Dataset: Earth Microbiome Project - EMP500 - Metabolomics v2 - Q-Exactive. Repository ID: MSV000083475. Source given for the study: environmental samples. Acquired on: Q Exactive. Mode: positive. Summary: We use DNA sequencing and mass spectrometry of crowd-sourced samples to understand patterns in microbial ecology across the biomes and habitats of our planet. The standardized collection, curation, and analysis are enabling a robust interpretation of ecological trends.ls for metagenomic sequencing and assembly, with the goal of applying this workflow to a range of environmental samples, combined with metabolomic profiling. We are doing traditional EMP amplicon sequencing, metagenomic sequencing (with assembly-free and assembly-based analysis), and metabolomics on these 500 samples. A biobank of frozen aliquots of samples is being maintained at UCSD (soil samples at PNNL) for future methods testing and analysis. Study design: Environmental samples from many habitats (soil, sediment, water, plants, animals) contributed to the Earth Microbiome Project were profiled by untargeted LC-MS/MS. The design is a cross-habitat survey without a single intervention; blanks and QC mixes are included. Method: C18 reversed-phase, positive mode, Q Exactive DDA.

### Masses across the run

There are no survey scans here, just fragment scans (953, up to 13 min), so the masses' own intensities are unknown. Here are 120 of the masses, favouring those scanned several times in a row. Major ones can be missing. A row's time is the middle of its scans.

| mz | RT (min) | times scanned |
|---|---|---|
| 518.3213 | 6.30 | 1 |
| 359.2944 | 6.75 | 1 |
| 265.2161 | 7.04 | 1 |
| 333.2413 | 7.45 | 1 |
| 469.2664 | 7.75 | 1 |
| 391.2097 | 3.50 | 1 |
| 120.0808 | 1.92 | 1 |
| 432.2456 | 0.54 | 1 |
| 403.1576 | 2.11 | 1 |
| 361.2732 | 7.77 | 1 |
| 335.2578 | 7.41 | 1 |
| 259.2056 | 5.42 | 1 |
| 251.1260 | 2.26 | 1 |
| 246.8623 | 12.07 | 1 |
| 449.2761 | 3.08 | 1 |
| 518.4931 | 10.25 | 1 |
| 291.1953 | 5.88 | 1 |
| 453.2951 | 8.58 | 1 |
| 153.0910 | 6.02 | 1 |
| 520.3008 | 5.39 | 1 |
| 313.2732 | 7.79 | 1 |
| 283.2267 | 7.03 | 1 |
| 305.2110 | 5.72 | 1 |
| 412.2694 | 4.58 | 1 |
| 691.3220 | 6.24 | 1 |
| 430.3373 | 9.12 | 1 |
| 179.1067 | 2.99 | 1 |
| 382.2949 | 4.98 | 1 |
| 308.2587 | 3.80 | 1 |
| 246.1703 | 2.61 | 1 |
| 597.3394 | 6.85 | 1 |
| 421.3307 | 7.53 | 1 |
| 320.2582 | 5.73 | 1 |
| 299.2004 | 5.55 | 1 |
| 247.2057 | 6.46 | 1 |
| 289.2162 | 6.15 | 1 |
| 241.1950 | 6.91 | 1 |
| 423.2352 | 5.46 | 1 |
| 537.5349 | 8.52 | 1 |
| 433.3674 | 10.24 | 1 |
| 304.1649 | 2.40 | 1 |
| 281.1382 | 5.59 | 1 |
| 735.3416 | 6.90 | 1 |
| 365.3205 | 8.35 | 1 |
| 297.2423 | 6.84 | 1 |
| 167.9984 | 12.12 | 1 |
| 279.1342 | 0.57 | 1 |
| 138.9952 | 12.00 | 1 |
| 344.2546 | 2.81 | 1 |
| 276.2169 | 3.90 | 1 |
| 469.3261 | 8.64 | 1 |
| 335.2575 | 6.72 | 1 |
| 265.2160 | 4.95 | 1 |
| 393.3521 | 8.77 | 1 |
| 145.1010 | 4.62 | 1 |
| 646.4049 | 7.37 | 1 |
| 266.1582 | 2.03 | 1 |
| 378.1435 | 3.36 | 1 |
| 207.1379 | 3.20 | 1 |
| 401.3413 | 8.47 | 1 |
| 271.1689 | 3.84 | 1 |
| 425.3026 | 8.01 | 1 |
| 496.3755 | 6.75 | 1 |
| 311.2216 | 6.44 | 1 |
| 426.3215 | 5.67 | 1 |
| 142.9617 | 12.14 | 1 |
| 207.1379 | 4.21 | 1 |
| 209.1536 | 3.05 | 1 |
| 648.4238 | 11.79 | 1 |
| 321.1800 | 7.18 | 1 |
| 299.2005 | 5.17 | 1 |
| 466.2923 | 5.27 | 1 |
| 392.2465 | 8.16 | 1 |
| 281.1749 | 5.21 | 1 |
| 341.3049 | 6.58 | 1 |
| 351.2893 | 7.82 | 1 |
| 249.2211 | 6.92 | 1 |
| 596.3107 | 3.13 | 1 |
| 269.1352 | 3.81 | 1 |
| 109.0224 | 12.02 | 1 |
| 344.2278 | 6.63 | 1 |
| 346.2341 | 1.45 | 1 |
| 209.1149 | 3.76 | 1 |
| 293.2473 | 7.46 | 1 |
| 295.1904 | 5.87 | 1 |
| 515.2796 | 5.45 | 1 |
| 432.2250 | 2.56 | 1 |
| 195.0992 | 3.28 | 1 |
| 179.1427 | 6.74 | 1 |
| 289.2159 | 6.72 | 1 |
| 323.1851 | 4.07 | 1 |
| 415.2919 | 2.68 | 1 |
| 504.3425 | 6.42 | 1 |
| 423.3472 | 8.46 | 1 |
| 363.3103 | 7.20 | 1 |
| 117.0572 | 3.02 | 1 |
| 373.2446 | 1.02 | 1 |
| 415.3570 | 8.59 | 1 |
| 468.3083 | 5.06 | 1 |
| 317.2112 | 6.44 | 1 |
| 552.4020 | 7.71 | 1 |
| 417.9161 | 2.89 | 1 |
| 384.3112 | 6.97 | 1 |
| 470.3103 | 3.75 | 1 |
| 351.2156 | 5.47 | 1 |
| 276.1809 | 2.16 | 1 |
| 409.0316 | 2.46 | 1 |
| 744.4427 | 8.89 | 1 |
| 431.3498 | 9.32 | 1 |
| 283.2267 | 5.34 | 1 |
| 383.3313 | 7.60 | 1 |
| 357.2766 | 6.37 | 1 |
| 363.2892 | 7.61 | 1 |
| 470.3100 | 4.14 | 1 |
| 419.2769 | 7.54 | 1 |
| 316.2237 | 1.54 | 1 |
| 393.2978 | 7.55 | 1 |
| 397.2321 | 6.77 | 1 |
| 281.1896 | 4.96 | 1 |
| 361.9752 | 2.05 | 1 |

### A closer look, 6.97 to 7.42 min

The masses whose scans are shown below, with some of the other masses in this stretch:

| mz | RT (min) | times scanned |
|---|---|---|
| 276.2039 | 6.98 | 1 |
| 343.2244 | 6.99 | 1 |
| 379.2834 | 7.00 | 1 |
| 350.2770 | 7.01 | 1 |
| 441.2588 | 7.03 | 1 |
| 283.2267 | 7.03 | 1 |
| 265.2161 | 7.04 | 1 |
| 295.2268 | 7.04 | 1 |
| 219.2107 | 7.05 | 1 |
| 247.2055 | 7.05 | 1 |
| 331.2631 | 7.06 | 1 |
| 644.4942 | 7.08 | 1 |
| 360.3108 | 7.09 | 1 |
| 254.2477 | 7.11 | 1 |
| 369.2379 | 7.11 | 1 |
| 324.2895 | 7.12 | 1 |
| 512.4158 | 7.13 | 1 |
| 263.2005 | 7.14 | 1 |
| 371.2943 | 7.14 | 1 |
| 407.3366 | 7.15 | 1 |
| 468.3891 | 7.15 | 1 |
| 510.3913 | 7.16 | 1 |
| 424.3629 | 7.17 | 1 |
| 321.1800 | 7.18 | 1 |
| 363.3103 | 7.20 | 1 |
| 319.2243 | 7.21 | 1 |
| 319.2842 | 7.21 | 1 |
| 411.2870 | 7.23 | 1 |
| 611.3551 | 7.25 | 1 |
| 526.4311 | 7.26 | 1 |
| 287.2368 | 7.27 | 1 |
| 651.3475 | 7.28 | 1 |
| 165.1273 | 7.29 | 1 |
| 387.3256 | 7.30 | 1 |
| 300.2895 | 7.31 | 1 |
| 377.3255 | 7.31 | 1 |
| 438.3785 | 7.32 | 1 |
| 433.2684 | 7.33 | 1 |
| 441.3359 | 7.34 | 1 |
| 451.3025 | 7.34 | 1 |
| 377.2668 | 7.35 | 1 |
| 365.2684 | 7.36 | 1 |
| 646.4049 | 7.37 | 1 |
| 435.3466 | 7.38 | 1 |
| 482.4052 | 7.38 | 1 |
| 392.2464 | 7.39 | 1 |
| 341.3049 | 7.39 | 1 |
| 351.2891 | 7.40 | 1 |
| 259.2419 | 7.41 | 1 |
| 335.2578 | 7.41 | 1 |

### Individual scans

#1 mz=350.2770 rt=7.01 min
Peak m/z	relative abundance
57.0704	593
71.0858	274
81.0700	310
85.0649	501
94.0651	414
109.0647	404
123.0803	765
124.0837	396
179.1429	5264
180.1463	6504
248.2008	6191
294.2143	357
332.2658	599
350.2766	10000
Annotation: The ion is C22H37O3+. The selected precursor is its M+1 isotope peak.

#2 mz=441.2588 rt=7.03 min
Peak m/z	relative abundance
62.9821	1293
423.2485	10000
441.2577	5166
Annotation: Precursor loses H2O to 423.2485. Ranked ion formulas (unconfirmed): C22H37N2O7+ 0.66. The first would be C22H36N2O7 as [M+H]+. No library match.

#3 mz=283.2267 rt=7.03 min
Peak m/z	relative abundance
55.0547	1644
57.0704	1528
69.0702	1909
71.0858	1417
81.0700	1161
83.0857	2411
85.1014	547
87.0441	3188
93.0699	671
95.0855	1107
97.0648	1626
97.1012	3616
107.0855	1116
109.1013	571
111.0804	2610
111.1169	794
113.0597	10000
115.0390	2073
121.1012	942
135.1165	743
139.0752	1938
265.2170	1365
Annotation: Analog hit: FA 16:1 | [M+H-H2O]+ | delta +46.0055 | +CH2O2. Ion formula C17H31O3+. The link is tentative.
Fragment ions: 55.0547 C4H7+; 57.0704 C4H9+; 69.0702 C5H9+; 71.0858 C5H11+; 81.0700 C6H9+; 83.0857 C6H11+; 85.1014 C6H13+ loss of C11H18O3; 93.0699 C7H9+ loss of C10H22O3; 95.0855 C7H11+ loss of C10H20O3; 97.0648 C6H9O+ loss of C11H22O2; 97.1012 C7H13+ loss of C10H18O3; 107.0855 C8H11+ loss of C9H20O3; 109.1013 C8H13+ loss of C9H18O3; 111.0804 C7H11O+ loss of C10H20O2; 111.1169 C8H15+ loss of C9H16O3; 113.0597 C6H9O2+ loss of C11H22O; 121.1012 C9H13+ loss of C8H18O3; 135.1165 C10H15+ loss of C7H16O3; 139.0752 C8H11O2+ loss of C9H20O; 265.2170 C17H29O2+ loss of H2O

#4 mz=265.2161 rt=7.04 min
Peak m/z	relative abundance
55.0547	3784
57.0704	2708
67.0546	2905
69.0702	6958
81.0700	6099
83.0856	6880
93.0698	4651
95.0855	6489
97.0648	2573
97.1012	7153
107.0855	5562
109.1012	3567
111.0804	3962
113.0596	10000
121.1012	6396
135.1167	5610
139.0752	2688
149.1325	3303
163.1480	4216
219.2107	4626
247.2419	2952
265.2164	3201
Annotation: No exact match. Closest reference: FA 16:1 ([M+H-H2O]+ 237.2213), shifted by +27.9949 (+CO). Ion formula C17H29O2+. The formula is firmer than the structure.
Fragment ions: 55.0547 C4H7+; 57.0704 C4H9+; 67.0546 C5H7+ loss of C12H22O2; 69.0702 C5H9+ loss of C12H20O2; 81.0700 C6H9+ loss of C11H20O2; 83.0856 C6H11+ loss of C11H18O2; 93.0698 C7H9+ loss of C10H20O2; 95.0855 C7H11+ loss of C10H18O2; 97.0648 C6H9O+ loss of C11H20O; 97.1012 C7H13+ loss of C10H16O2; 107.0855 C8H11+ loss of C9H18O2; 109.1012 C8H13+ loss of C9H16O2; 111.0804 C7H11O+ loss of C10H18O; 113.0596 C6H9O2+ loss of C11H20; 121.1012 C9H13+ loss of C8H16O2; 135.1167 C10H15+ loss of C7H14O2; 139.0752 C8H11O2+ loss of C9H18; 149.1325 C11H17+ loss of C6H12O2; 163.1480 C12H19+ loss of C5H10O2; 219.2107 C16H27+ loss of CH2O2; 265.2164 C17H29O2+ precursor

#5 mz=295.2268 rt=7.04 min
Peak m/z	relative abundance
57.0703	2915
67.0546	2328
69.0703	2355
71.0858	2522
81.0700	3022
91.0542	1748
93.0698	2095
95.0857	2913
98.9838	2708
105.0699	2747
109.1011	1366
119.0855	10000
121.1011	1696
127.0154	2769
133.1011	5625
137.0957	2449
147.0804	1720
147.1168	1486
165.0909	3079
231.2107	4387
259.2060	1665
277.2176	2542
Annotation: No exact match. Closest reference: 8-hydroxy-8-(3-octyloxiran-2-yl)octanoic acid, CCCCCCCCC1OC1C(O)CCCCCCC(=O)O ([M+H-H2O]+ 297.2424), shifted by -2.0157 (-H2). That gives C18H31O3+. The formula is firmer than the structure.
Fragment ions: 57.0703 C4H9+; 67.0546 C5H7+; 69.0703 C5H9+; 71.0858 C5H11+; 81.0700 C6H9+; 91.0542 C7H7+; 93.0698 C7H9+; 95.0857 C7H11+; 105.0699 C8H9+ loss of C10H22O3; 109.1011 C8H13+ loss of C10H18O3; 119.0855 C9H11+ loss of C9H20O3; 121.1011 C9H13+ loss of C9H18O3; 133.1011 C10H13+ loss of C8H18O3; 147.0804 C10H11O+; 147.1168 C11H15+ loss of C7H16O3; 231.2107 C17H27+ loss of CH2O2 + H2O; 259.2060 C18H27O+ loss of 2 H2O

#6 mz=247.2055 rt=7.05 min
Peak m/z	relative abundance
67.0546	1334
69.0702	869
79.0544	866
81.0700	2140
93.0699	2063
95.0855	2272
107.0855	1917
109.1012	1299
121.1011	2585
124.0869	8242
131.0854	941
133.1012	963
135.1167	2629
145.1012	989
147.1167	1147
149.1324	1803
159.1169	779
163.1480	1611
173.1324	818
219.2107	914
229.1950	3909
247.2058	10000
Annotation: The ion is C17H27O+. Confidence 1.00.
Fragment ions: 67.0546 C5H7+ loss of C12H20O; 69.0702 C5H9+ loss of C12H18O; 79.0544 C6H7+ loss of C11H20O; 81.0700 C6H9+ loss of C11H18O; 93.0699 C7H9+ loss of C10H18O; 95.0855 C7H11+ loss of C10H16O; 107.0855 C8H11+ loss of C9H16O; 109.1012 C8H13+ loss of C9H14O; 121.1011 C9H13+ loss of C8H14O; 131.0854 C10H11+ loss of C7H16O; 133.1012 C10H13+ loss of C7H14O; 135.1167 C10H15+ loss of C7H12O; 145.1012 C11H13+ loss of C6H14O; 147.1167 C11H15+ loss of C6H12O; 149.1324 C11H17+ loss of C6H10O; 159.1169 C12H15+ loss of C5H12O; 163.1480 C12H19+ loss of C5H8O; 173.1324 C13H17+ loss of C4H10O; 219.2107 C16H27+ loss of CO; 229.1950 C17H25+ loss of H2O; 247.2058 C17H27O+ precursor

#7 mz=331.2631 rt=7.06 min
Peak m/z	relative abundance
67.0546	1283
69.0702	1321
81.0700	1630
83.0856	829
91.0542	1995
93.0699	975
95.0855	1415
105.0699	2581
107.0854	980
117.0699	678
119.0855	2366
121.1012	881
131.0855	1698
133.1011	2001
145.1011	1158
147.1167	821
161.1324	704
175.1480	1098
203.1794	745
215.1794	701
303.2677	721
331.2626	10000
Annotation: Likely formula C22H34O2 ([M+H]+, ion C22H35O2+). Confidence 0.80. Class: Fatty Acyls.
Fragment ions: 67.0546 C5H7+; 69.0702 C5H9+; 81.0700 C6H9+; 83.0856 C6H11+; 91.0542 C7H7+; 93.0699 C7H9+; 95.0855 C7H11+; 105.0699 C8H9+; 107.0854 C8H11+; 117.0699 C9H9+; 119.0855 C9H11+; 121.1012 C9H13+; 131.0855 C10H11+; 133.1011 C10H13+ loss of C12H22O2; 145.1011 C11H13+ loss of C11H22O2; 147.1167 C11H15+ loss of C11H20O2; 161.1324 C12H17+ loss of C10H18O2; 175.1480 C13H19+ loss of C9H16O2; 203.1794 C15H23+ loss of C7H12O2; 215.1794 C16H23+ loss of C6H12O2; 303.2677 C21H35O+ loss of CO; 331.2626 C22H35O2+ precursor

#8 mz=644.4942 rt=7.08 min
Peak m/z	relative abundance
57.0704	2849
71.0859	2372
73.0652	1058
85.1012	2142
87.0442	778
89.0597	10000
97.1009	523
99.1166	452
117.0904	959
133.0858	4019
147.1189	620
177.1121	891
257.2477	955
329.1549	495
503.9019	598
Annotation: Tentatively CCCCCCCCCCCCOCCOCCOCCOCCOCCOCCOCCOCCOCCOCCO or a related isomer (C32H66O11, [M+NH4]+). Confidence 0.53. Class: Organooxygen compounds.
Fragment ions: 57.0704 C4H9+; 71.0859 C5H11+; 73.0652 C4H9O+; 85.1012 C6H13+; 87.0442 C4H7O2+; 89.0597 C4H9O2+; 97.1009 C7H13+; 99.1166 C7H15+; 117.0904 C6H13O2+; 133.0858 C6H13O3+; 177.1121 C8H17O4+; 257.2477 C16H33O2+

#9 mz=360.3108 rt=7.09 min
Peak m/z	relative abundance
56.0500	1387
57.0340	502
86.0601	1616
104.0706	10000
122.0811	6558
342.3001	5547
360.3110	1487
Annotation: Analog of Thr-C16:0 (CCCCCCCCCCCCCCCC(=O)NC(C(=O)O)C(C)O); mass difference +2.0157, +H2. Formula C20H41NO4, [M+H]+. The formula is firmer than the structure.
Fragment ions: 56.0500 C3H6N+; 86.0601 C4H8NO+; 104.0706 C4H10NO2+; 122.0811 C4H12NO3+; 342.3001 C20H40NO3+ loss of H2O; 360.3110 C20H42NO4+ precursor

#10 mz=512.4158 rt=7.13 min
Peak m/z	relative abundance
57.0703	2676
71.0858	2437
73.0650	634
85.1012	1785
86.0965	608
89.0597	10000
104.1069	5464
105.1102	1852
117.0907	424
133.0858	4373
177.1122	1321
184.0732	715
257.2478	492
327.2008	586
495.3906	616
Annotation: The ion is C26H58NO8+. Another ion of the same compound would help confirm this. Confidence 0.91.
Fragment ions: 57.0703 C4H9+; 71.0858 C5H11+; 73.0650 C4H9O+; 85.1012 C6H13+; 89.0597 C4H9O2+; 117.0907 C6H13O2+; 133.0858 C6H13O3+; 177.1122 C8H17O4+; 257.2478 C16H33O2+; 327.2008 C14H31O8+ loss of C12H27N

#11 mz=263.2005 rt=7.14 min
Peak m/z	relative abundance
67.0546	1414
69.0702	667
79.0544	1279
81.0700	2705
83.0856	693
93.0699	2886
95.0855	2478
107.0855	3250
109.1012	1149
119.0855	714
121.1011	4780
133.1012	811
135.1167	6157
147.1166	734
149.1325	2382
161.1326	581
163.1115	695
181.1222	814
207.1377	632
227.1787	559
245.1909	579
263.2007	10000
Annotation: Tentatively the lipid FA 17:3;O (C17H28O3, [M+H-H2O]+). Confidence 0.56.
Fragment ions: 67.0546 C5H7+ loss of C12H20O2; 69.0702 C5H9+ loss of C12H18O2; 79.0544 C6H7+ loss of C11H20O2; 81.0700 C6H9+ loss of C11H18O2; 83.0856 C6H11+ loss of C11H16O2; 93.0699 C7H9+ loss of C10H18O2; 95.0855 C7H11+ loss of C10H16O2; 107.0855 C8H11+ loss of C9H16O2; 109.1012 C8H13+ loss of C9H14O2; 119.0855 C9H11+ loss of C8H16O2; 121.1011 C9H13+ loss of C8H14O2; 133.1012 C10H13+ loss of C7H14O2; 135.1167 C10H15+ loss of C7H12O2; 147.1166 C11H15+ loss of C6H12O2; 149.1325 C11H17+ loss of C6H10O2; 161.1326 C12H17+ loss of C5H10O2; 163.1115 C11H15O+ loss of C6H12O; 181.1222 C11H17O2+ loss of C6H10; 207.1377 C13H19O2+ loss of C4H8; 227.1787 C17H23+ loss of 2 H2O; 245.1909 C17H25O+ loss of H2O; 263.2007 C17H27O2+ precursor

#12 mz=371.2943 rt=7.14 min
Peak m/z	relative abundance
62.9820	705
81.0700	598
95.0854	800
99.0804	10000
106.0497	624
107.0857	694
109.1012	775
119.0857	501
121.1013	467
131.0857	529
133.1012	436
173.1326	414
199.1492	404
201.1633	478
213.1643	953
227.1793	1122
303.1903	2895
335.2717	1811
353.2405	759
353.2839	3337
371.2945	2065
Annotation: The ion is C25H39O2+. Confidence 1.00. Class: Steroids and steroid derivatives.
Fragment ions: 81.0700 C6H9+; 95.0854 C7H11+; 99.0804 C6H11O+; 107.0857 C8H11+; 109.1012 C8H13+; 119.0857 C9H11+; 121.1013 C9H13+; 131.0857 C10H11+; 133.1012 C10H13+; 173.1326 C13H17+ loss of C12H22O2; 201.1633 C15H21+ loss of C10H18O2; 213.1643 C16H21+ loss of C9H18O2; 227.1793 C17H23+ loss of C8H16O2; 353.2839 C25H37O+ loss of H2O; 371.2945 C25H39O2+ precursor

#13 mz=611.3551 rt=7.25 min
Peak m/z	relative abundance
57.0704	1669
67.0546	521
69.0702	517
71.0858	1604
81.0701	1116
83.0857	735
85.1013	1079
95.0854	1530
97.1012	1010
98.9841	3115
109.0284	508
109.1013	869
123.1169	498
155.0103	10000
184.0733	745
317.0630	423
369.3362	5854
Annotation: By mass alone: 109.1013 C8H13+, 109.0284 C6H5O2+, 97.1012 C7H13+, 95.0854 C7H11+, 85.1013 C6H13+, 83.0857 C6H11+, 81.0701 C6H9+, 71.0858 C5H11+, 69.0702 C5H9+, 67.0546 C5H7+. Ranked ion formulas (unconfirmed): C29H56O11P+ 0.32; C34H52NaO8+ 0.11. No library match.

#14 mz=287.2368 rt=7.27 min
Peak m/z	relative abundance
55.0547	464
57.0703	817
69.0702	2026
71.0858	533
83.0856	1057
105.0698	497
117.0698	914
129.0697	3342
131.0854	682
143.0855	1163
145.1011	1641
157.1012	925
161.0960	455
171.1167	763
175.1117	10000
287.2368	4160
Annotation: The ion is C20H31O+. Confidence 1.00.
Fragment ions: 55.0547 C4H7+; 57.0703 C4H9+; 69.0702 C5H9+; 71.0858 C5H11+; 83.0856 C6H11+; 105.0698 C8H9+ loss of C12H22O; 117.0698 C9H9+ loss of C11H22O; 129.0697 C10H9+ loss of C10H22O; 131.0854 C10H11+ loss of C10H20O; 143.0855 C11H11+ loss of C9H20O; 145.1011 C11H13+ loss of C9H18O; 157.1012 C12H13+ loss of C8H18O; 161.0960 C11H13O+ loss of C9H18; 171.1167 C13H15+ loss of C7H16O; 175.1117 C12H15O+ loss of C8H16; 287.2368 C20H31O+ precursor

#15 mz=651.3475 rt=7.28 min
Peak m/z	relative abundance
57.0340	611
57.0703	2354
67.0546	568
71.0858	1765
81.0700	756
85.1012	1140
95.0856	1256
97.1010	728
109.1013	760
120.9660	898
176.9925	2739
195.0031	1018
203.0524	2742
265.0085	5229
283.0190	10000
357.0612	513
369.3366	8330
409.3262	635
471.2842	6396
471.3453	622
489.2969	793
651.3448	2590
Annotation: Probably LPI 20:0, C29H57O12P, as [M+Na]+. Confidence 0.78.
Fragment ions: 57.0340 C3H5O+; 57.0703 C4H9+; 67.0546 C5H7+; 71.0858 C5H11+; 81.0700 C6H9+; 85.1012 C6H13+; 95.0856 C7H11+; 97.1010 C7H13+; 109.1013 C8H13+; 176.9925 C3H7NaO5P+; 195.0031 C3H9NaO6P+; 203.0524 C6H12NaO6+; 265.0085 C6H11NaO8P+; 283.0190 C6H13NaO9P+; 369.3366 C23H45O3+; 471.2842 C23H45NaO6P+ loss of C6H12O6; 489.2969 C25H46O7P+; 651.3448 C29H57NaO12P+ precursor

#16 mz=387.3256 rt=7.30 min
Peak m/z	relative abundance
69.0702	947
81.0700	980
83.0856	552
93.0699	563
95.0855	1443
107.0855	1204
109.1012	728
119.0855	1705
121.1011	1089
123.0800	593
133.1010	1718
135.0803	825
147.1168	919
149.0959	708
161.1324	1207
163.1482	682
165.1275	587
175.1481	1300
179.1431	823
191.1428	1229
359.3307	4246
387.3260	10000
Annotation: Ion formula probably C26H43O2+. Confidence 0.53.
Fragment ions: 69.0702 C5H9+; 81.0700 C6H9+; 83.0856 C6H11+; 93.0699 C7H9+; 95.0855 C7H11+; 107.0855 C8H11+; 109.1012 C8H13+; 119.0855 C9H11+; 121.1011 C9H13+; 123.0800 C8H11O+; 133.1010 C10H13+; 135.0803 C9H11O+; 147.1168 C11H15+; 149.0959 C10H13O+; 161.1324 C12H17+; 163.1482 C12H19+; 165.1275 C11H17O+; 175.1481 C13H19+; 179.1431 C12H19O+; 191.1428 C13H19O+ loss of C13H24O; 359.3307 C25H43O+ loss of CO; 387.3260 C26H43O2+ precursor

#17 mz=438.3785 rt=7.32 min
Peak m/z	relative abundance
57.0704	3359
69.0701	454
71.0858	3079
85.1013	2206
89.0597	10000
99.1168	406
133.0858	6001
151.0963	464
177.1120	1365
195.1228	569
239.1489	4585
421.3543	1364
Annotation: Likely formula C23H48O6 ([M+NH4]+, ion C23H52NO6+). Confidence 0.99. Class: Organooxygen compounds.
Fragment ions: 57.0704 C4H9+; 69.0701 C5H9+; 71.0858 C5H11+; 85.1013 C6H13+; 99.1168 C7H15+; 151.0963 C6H15O4+; 195.1228 C8H19O5+; 239.1489 C10H23O6+ loss of C13H29N

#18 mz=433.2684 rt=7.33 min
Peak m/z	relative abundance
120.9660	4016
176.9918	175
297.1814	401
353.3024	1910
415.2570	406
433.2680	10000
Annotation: Ion formula probably C20H43NaO6P+.

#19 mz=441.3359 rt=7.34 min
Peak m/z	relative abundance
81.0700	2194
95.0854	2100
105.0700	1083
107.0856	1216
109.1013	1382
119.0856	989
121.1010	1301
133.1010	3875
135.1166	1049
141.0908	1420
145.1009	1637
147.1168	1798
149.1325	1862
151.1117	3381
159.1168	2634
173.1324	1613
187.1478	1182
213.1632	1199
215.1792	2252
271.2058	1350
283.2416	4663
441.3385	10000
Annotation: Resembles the [M+H-H2O]+ spectrum of 24-oxocholesterol (LMST01010133) (CC(C)C(=O)CCC(C)C1CCC2C3CC=C4CC(O)CCC4(C)C3CCC12C, m/z 383.3308); the precursor differs by +C2H2O2. Ion formula C29H45O3+. The scaffold is a hypothesis.
Fragment ions: 81.0700 C6H9+; 95.0854 C7H11+; 105.0700 C8H9+; 107.0856 C8H11+; 109.1013 C8H13+; 119.0856 C9H11+; 121.1010 C9H13+; 133.1010 C10H13+; 135.1166 C10H15+; 141.0908 C8H13O2+; 145.1009 C11H13+; 147.1168 C11H15+; 149.1325 C11H17+; 151.1117 C10H15O+; 159.1168 C12H15+; 173.1324 C13H17+; 187.1478 C14H19+; 213.1632 C16H21+; 215.1792 C16H23+; 441.3385 C29H45O3+ precursor

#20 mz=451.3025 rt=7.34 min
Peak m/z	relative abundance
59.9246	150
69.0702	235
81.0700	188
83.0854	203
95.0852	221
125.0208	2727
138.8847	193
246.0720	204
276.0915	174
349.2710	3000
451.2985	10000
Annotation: By mass alone: 95.0852 C7H11+, 83.0854 C6H11+, 81.0700 C6H9+, 69.0702 C5H9+. Ranked ion formulas (unconfirmed): C24H44NaO6+ 0.13. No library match.

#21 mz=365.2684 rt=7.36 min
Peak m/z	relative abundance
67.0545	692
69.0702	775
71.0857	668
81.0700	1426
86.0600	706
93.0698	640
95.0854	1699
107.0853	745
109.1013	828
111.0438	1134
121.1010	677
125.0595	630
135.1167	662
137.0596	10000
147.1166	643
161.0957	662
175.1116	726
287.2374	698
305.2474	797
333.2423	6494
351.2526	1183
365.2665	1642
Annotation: The ion is C22H37O4+. Confidence 0.99.
Fragment ions: 67.0545 C5H7+; 69.0702 C5H9+; 71.0857 C5H11+; 81.0700 C6H9+; 93.0698 C7H9+; 95.0854 C7H11+; 107.0853 C8H11+; 109.1013 C8H13+; 111.0438 C6H7O2+; 121.1010 C9H13+; 125.0595 C7H9O2+; 135.1167 C10H15+; 137.0596 C8H9O2+; 147.1166 C11H15+; 161.0957 C11H13O+; 175.1116 C12H15O+ loss of C10H22O3; 287.2374 C20H31O+ loss of C2H6O3; 305.2474 C20H33O2+ loss of C2H4O2; 333.2423 C21H33O3+ loss of CH4O; 351.2526 C21H35O4+ loss of CH2; 365.2665 C22H37O4+ precursor

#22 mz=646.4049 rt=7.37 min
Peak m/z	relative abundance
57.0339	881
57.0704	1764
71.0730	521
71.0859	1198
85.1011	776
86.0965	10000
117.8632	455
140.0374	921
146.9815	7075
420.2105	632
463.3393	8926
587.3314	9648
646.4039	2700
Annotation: [M+Na]+ of PC 23:0;O, C31H62NO9P. Confidence 0.92.
Fragment ions: 57.0339 C3H5O+; 57.0704 C4H9+; 71.0859 C5H11+; 85.1011 C6H13+; 86.0965 C5H12N+; 146.9815 C2H5NaO4P+; 463.3393 C26H48NaO5+ loss of C5H14NO4P; 587.3314 C28H53NaO9P+ loss of C3H9N; 646.4039 C31H62NNaO9P+ precursor

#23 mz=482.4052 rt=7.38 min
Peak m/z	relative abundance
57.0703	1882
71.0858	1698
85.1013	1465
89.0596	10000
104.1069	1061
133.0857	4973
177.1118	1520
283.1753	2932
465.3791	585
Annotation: Likely formula C25H52O7 ([M+NH4]+, ion C25H56NO7+). Confidence 0.97. Class: Organooxygen compounds.
Fragment ions: 57.0703 C4H9+; 71.0858 C5H11+; 85.1013 C6H13+; 283.1753 C12H27O7+ loss of C13H29N; 465.3791 C25H53O7+ loss of NH3

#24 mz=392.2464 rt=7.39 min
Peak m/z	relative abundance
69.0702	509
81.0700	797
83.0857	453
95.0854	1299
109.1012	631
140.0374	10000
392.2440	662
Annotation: Ion formula probably C19H38NO5S+. Confidence 0.59.
Fragment ions: 69.0702 C5H9+; 81.0700 C6H9+; 83.0857 C6H11+; 95.0854 C7H11+; 109.1012 C8H13+; 140.0374 C3H10NO3S+; 392.2440 C19H38NO5S+ precursor

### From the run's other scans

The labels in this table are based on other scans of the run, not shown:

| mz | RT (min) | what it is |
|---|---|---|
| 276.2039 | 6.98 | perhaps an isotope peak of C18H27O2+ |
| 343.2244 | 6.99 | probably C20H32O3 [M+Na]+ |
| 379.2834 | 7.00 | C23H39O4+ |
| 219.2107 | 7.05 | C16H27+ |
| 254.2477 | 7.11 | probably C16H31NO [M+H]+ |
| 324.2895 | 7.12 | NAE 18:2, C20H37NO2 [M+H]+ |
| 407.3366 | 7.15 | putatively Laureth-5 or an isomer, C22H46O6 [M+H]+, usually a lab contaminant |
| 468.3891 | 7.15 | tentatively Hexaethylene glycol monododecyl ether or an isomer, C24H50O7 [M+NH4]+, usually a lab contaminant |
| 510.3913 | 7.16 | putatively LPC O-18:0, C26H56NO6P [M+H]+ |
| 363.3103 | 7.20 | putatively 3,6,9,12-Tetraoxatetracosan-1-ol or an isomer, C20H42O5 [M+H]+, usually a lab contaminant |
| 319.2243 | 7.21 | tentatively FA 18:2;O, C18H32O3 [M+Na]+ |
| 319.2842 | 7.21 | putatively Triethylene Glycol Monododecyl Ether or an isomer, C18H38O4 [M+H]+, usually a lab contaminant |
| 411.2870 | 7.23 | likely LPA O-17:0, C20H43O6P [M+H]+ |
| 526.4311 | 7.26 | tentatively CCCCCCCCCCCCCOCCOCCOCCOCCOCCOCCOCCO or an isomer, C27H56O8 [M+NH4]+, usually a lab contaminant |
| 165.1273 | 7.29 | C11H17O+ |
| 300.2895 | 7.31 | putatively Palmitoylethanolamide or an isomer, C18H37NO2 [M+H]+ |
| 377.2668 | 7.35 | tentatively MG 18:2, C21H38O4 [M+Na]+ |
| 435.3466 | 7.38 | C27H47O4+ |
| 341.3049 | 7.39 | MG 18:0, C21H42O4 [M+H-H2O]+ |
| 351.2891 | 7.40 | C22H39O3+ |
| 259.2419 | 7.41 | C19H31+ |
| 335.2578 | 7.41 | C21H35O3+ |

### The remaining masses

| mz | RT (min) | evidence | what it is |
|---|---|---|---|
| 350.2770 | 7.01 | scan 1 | perhaps an isotope peak of C22H37O3+ |
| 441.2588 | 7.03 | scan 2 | unassigned |
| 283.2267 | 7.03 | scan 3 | C17H31O3+ |
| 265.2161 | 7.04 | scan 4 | C17H29O2+ |
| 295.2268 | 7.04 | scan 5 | C18H31O3+ |
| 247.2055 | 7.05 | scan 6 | C17H27O+ |
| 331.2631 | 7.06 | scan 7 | probably C22H34O2 [M+H]+ |
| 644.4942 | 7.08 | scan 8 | tentatively CCCCCCCCCCCCOCCOCCOCCOCCOCCOCCOCCOCCOCCOCCO or an isomer, C32H66O11 [M+NH4]+, usually a lab contaminant |
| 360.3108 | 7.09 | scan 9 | probably C20H41NO4 [M+H]+ |
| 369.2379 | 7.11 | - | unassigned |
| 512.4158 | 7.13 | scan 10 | probably C26H58NO8+ |
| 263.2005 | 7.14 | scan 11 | tentatively FA 17:3;O, C17H28O3 [M+H-H2O]+ |
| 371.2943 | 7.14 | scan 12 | C25H39O2+ |
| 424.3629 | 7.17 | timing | probably [M+NH4]+ of the molecule that gives 407.3366 (putatively Laureth-5 or an isomer), usually a lab contaminant |
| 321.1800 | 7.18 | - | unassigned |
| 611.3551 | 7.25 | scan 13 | unassigned |
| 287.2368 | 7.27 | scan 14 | C20H31O+ |
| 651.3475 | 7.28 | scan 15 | likely LPI 20:0, C29H57O12P [M+Na]+ |
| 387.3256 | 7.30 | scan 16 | tentatively C26H43O2+ |
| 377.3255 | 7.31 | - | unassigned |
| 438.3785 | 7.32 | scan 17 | probably C23H48O6 [M+NH4]+ |
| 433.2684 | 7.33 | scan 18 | tentatively C20H43NaO6P+ |
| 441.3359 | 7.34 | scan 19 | C29H45O3+ |
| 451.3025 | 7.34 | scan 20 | unassigned |
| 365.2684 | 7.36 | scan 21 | C22H37O4+ |
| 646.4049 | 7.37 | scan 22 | PC 23:0;O, C31H62NO9P [M+Na]+ |
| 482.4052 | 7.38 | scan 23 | probably C25H52O7 [M+NH4]+ |
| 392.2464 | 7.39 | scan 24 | tentatively C19H38NO5S+ |

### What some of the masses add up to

- At 7.15 min, 2 masses probably come from one molecule, putatively Laureth-5 or an isomer (C22H46O6), usually a lab contaminant: 407.3366 [M+H]+ and 424.3629 [M+NH4]+.